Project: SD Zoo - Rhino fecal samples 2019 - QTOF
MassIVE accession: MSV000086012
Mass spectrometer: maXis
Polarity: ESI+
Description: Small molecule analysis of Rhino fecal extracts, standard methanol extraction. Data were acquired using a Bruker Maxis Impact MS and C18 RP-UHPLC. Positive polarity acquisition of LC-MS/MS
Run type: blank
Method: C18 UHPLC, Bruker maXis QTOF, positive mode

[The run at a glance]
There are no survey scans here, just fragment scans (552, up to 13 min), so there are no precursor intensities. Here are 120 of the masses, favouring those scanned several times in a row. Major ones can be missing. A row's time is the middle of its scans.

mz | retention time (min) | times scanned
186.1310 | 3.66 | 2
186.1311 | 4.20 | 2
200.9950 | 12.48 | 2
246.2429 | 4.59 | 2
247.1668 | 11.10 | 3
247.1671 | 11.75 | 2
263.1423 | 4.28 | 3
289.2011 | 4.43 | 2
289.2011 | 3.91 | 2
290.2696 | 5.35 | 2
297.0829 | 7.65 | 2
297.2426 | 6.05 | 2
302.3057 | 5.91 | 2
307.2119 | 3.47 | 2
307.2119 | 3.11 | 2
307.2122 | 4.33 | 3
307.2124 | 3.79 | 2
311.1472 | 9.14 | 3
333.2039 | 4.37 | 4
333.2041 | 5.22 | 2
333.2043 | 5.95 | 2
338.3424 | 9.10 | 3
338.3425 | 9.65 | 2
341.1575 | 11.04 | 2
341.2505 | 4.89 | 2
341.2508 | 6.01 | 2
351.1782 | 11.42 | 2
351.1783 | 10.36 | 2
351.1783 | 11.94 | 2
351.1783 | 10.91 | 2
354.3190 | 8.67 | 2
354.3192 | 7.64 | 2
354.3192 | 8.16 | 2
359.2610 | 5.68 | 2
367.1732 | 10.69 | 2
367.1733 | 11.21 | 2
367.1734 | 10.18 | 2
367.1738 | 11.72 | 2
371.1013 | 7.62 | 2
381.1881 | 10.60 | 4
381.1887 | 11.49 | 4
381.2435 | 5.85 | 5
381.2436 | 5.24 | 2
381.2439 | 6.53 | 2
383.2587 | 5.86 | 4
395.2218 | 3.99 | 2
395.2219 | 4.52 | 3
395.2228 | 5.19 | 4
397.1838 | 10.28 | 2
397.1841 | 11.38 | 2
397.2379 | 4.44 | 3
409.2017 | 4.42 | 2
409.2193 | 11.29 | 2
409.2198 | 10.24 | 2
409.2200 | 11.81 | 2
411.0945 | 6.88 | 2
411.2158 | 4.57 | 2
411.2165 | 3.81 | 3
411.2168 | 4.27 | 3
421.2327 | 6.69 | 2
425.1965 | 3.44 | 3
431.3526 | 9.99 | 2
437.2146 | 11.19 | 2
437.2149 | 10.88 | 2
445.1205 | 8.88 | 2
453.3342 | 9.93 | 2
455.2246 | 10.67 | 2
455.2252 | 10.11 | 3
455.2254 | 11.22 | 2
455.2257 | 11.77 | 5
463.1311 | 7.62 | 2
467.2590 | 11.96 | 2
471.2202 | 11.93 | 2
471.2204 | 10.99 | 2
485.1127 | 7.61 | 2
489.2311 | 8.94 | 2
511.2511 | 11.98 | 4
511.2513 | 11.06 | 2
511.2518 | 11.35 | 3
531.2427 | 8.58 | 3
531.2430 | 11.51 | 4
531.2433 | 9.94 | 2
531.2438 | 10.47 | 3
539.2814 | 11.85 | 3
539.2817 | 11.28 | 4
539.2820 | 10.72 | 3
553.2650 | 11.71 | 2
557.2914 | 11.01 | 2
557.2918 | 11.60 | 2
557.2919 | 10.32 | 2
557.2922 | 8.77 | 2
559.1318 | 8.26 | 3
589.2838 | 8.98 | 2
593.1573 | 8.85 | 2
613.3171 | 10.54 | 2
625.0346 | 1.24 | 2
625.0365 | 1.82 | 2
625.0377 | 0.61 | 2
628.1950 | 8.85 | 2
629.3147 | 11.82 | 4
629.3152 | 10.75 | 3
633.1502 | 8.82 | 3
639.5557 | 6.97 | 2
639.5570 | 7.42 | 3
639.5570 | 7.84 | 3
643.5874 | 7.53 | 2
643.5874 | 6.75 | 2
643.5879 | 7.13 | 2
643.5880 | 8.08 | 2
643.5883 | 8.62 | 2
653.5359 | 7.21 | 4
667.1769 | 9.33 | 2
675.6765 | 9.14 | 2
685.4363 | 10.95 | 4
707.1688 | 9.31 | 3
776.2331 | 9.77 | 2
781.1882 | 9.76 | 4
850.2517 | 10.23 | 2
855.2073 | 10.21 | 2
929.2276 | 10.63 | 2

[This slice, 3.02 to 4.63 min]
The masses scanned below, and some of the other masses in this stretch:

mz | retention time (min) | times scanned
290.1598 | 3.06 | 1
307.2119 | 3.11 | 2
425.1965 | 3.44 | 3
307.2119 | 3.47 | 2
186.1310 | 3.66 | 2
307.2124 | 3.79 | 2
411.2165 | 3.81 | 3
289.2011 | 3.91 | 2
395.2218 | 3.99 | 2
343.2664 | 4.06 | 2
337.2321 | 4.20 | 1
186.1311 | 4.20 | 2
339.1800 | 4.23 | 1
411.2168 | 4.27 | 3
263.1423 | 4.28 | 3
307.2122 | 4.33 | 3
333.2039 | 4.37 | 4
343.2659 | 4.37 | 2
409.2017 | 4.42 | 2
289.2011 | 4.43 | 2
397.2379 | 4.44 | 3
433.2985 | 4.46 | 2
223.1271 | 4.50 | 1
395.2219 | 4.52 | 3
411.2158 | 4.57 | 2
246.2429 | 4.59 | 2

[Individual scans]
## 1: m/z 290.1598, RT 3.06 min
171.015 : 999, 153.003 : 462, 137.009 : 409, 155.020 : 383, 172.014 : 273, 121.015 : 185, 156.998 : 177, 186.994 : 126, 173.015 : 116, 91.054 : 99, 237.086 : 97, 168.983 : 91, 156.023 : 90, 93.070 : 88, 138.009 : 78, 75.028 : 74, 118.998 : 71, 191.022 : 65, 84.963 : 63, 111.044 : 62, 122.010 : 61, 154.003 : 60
Fragments with one fitting formula: 93.070 C7H9+.

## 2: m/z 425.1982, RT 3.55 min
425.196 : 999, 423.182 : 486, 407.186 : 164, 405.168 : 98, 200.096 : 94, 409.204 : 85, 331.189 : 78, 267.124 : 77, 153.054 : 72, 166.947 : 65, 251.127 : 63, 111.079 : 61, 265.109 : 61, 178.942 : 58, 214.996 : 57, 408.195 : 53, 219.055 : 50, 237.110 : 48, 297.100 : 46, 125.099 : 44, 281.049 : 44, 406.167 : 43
Losses from the precursor: H2O to 407.186.

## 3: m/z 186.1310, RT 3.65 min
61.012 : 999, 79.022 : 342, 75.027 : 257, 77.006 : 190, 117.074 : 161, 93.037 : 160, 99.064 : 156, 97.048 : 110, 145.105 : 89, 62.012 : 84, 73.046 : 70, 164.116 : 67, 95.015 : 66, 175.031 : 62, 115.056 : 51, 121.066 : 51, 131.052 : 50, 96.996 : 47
Assigned product ions: 145.105 C8H17S+, 117.074 C6H13S+, 75.027 C3H7S+. Best ion formula, uncertain: C10H20NS+. Much of the strong signal is not assigned to this ion.

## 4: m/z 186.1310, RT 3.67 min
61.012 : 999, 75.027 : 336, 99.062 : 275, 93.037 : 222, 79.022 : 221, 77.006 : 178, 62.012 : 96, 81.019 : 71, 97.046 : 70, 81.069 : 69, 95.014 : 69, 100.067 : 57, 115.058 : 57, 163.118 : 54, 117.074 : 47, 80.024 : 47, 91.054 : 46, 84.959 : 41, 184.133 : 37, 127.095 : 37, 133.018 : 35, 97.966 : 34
Assigned product ions: 117.074 C6H13S+, 115.058 C6H11S+, 91.054 C7H7+, 81.069 C6H9+, 75.027 C3H7S+, 61.012 C2H5S+. Best ion formula, uncertain: C10H20NS+. (p = 0.66)

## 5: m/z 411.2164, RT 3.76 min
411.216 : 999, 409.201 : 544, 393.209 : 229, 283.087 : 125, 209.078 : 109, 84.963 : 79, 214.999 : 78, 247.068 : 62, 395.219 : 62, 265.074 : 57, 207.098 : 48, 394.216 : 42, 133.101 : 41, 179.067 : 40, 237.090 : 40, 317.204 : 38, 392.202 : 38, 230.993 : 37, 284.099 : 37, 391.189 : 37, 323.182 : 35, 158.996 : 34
Fragments with one fitting formula: 133.101 C10H13+.

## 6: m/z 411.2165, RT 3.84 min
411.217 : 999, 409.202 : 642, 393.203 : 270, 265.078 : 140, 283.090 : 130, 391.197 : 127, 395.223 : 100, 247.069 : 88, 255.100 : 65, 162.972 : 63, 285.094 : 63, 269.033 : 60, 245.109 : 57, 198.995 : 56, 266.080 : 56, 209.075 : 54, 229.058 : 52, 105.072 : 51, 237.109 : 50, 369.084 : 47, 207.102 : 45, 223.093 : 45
Not annotated.

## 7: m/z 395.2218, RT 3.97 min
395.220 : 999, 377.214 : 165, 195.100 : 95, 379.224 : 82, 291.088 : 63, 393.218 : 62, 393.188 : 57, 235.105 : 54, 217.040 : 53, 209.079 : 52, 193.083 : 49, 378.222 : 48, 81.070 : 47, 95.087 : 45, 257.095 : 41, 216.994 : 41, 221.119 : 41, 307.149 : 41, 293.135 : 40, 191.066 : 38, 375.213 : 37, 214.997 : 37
Losses from the precursor: H2O to 377.214. Fragments: 377.214 C25H29O3+, 221.119 C13H17O3+, 95.087 C7H11+, 81.070 C6H9+. Best ion formula, uncertain: C25H31O4+.

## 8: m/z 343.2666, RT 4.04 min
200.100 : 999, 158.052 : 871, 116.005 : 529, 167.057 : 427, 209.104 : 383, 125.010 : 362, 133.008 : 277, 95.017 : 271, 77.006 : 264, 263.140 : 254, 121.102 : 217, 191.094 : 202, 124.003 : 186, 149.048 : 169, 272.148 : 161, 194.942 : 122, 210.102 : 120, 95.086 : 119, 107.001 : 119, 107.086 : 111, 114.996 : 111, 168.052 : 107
Fragments with one fitting formula: 121.102 C9H13+, 107.086 C8H11+, 95.086 C7H11+.

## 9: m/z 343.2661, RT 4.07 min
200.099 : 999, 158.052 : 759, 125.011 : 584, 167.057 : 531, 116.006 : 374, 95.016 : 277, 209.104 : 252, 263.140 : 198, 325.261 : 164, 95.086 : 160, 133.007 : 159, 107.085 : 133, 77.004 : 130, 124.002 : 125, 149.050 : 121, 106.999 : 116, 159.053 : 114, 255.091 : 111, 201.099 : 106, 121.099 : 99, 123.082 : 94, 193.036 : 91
Fragments with one fitting formula: 107.085 C8H11+, 95.086 C7H11+.

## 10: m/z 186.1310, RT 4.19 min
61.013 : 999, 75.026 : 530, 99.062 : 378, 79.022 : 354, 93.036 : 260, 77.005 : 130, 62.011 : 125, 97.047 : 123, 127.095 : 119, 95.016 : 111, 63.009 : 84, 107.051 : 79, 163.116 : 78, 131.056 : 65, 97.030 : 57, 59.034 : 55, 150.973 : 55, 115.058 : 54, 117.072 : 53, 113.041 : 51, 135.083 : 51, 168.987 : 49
Assigned ions: 115.058 C6H11S+, 75.026 C3H7S+. Best ion formula, uncertain: C10H20NS+. Much of the strong signal is not assigned to this ion.

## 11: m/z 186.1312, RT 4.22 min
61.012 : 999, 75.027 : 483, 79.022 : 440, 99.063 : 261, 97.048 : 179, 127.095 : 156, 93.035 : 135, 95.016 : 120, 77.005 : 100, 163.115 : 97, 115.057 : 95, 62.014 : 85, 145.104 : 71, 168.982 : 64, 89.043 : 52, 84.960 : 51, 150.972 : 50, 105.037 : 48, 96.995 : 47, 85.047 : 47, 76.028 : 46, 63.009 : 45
Fragments: 145.104 C8H17S+, 115.057 C6H11S+, 75.027 C3H7S+. Best ion formula, uncertain: C10H20NS+. Much of the strong signal is not assigned to this ion.

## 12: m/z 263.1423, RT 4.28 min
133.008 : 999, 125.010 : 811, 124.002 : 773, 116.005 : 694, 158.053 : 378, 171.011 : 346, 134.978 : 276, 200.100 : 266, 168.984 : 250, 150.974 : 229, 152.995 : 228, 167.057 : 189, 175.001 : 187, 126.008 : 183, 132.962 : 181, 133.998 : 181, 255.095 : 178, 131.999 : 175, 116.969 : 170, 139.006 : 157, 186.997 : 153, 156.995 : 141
No confident match or formula.

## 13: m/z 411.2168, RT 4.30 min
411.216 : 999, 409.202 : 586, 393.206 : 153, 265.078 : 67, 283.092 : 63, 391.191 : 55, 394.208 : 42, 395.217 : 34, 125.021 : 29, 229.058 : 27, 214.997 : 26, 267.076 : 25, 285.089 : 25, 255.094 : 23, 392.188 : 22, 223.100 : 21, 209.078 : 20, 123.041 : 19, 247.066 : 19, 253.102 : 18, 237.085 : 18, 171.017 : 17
Losses from the precursor: H2O to 393.206.

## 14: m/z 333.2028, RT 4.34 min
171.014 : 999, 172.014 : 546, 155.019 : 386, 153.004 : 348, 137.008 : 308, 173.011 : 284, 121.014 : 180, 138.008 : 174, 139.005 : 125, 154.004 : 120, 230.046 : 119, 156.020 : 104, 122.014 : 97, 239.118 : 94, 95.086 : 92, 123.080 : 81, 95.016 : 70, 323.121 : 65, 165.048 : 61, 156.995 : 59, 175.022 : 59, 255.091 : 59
Best ion formula, uncertain: C18H30NaO4+. The call may need more than this one scan. Much of the strong signal is not assigned to this ion.

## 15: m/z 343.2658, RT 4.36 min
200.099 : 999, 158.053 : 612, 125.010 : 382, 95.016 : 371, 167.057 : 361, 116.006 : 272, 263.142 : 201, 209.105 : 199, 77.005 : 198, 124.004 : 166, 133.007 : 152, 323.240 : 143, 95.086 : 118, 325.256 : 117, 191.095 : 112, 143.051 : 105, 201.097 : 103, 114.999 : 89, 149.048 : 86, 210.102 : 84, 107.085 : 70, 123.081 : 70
Losses from the precursor: H2O to 325.256. Fragments with one fitting formula: 123.081 C8H11O+, 95.086 C7H11+.

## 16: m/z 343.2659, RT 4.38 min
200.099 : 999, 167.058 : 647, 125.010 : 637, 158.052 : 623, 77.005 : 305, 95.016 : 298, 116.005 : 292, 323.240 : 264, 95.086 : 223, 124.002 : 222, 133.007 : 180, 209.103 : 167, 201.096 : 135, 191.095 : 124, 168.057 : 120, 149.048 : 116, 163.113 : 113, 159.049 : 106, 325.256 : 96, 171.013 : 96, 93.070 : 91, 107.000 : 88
Fragments with one fitting formula: 163.113 C11H15O+, 95.086 C7H11+, 93.070 C7H9+.

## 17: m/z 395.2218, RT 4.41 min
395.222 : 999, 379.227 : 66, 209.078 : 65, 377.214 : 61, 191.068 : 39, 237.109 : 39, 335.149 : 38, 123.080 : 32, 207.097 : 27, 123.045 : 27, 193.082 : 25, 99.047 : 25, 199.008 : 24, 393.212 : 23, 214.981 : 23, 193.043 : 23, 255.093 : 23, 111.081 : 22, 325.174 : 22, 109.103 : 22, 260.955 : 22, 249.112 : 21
Fragments with one fitting formula: 109.103 C8H13+.

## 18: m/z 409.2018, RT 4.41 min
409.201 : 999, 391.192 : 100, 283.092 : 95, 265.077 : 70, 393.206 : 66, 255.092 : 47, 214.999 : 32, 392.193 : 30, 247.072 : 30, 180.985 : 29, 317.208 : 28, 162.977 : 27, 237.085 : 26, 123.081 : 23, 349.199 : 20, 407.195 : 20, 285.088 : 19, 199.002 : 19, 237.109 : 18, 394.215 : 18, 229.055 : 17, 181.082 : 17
Losses from the precursor: H2O to 391.192.

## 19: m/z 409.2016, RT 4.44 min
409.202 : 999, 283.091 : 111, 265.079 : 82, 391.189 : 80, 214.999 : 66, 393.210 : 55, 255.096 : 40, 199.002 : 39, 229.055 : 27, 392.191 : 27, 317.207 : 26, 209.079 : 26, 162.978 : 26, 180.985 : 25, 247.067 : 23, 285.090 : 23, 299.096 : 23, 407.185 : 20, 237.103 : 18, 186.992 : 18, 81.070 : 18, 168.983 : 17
Losses from the precursor: H2O to 391.189. Fragments with one fitting formula: 81.070 C6H9+.

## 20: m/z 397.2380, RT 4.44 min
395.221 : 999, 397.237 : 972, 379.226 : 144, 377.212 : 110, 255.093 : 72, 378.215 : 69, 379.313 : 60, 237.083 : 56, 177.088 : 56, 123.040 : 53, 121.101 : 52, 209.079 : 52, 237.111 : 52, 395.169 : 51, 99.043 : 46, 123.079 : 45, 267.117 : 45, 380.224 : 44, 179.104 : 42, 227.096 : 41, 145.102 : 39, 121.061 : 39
Losses from the precursor: H2O to 379.226. Best ion formula, uncertain: C25H33O4+. The call may need more than this one scan.

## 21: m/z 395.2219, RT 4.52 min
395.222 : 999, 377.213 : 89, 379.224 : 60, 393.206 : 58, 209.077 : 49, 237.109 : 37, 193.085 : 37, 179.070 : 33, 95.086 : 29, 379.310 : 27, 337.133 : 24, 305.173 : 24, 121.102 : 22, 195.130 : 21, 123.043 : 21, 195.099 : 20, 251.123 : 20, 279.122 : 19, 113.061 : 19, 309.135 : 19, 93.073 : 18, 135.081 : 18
Losses from the precursor: H2O to 377.213. Assigned product ions: 377.213 C25H29O3+, 95.086 C7H11+. Best ion formula, uncertain: C25H31O4+.

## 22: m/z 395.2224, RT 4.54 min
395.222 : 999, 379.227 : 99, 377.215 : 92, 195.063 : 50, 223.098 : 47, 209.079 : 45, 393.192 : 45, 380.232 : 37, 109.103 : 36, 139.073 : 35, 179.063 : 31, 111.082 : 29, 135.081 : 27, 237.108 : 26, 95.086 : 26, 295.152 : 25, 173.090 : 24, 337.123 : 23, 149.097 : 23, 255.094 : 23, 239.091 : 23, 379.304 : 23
Fragments with one fitting formula: 149.097 C10H13O+, 95.086 C7H11+.

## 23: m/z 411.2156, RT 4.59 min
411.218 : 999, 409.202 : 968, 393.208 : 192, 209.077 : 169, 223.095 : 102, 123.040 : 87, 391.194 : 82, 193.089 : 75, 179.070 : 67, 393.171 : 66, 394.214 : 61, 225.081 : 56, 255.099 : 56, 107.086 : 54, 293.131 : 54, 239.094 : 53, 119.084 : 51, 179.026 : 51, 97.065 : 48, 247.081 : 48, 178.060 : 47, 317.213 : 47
Losses from the precursor: H2O to 393.208. Fragments with one fitting formula: 107.086 C8H11+. Formula candidates: C17H35N2O7S+, score 0.11.

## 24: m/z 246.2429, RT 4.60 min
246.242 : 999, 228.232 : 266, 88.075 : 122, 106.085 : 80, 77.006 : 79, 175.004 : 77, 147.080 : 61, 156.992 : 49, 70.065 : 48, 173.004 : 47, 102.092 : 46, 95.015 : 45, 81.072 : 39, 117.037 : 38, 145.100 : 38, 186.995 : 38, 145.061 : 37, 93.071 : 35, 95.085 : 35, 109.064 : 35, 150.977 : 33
Losses from the precursor: H2O to 228.232. Fragments: 228.232 C14H30NO+, 88.075 C4H10NO+. C14H32NO2+; most likely C14H31NO2 as [M+H]+. No structure assigned.

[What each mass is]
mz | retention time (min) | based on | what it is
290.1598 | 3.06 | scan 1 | unknown
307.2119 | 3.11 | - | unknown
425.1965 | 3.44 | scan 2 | unknown
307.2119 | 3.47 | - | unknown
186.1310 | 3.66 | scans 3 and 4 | tentatively C10H20NS+ (the spectrum may be mixed)
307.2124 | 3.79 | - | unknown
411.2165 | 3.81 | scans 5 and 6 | unknown
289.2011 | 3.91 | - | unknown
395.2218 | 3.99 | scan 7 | tentatively C25H31O4+
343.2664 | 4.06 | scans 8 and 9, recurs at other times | unknown (perhaps background, or a peak's tail)
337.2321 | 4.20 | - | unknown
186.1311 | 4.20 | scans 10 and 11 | tentatively C10H20NS+ (the spectrum may be mixed)
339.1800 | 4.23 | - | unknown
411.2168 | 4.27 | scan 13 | unknown
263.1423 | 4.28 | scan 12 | unknown
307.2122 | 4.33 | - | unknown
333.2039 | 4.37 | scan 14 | tentatively C18H30NaO4+ (the spectrum may be mixed)
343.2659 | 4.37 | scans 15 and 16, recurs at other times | unknown (perhaps background, or a peak's tail)
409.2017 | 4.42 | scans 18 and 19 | unknown
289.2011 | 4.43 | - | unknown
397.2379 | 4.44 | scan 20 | tentatively C25H33O4+
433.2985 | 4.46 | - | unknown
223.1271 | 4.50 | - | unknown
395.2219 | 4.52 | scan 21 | tentatively C25H31O4+
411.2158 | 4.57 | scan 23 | unknown
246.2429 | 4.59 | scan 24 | probably C14H31NO2 [M+H]+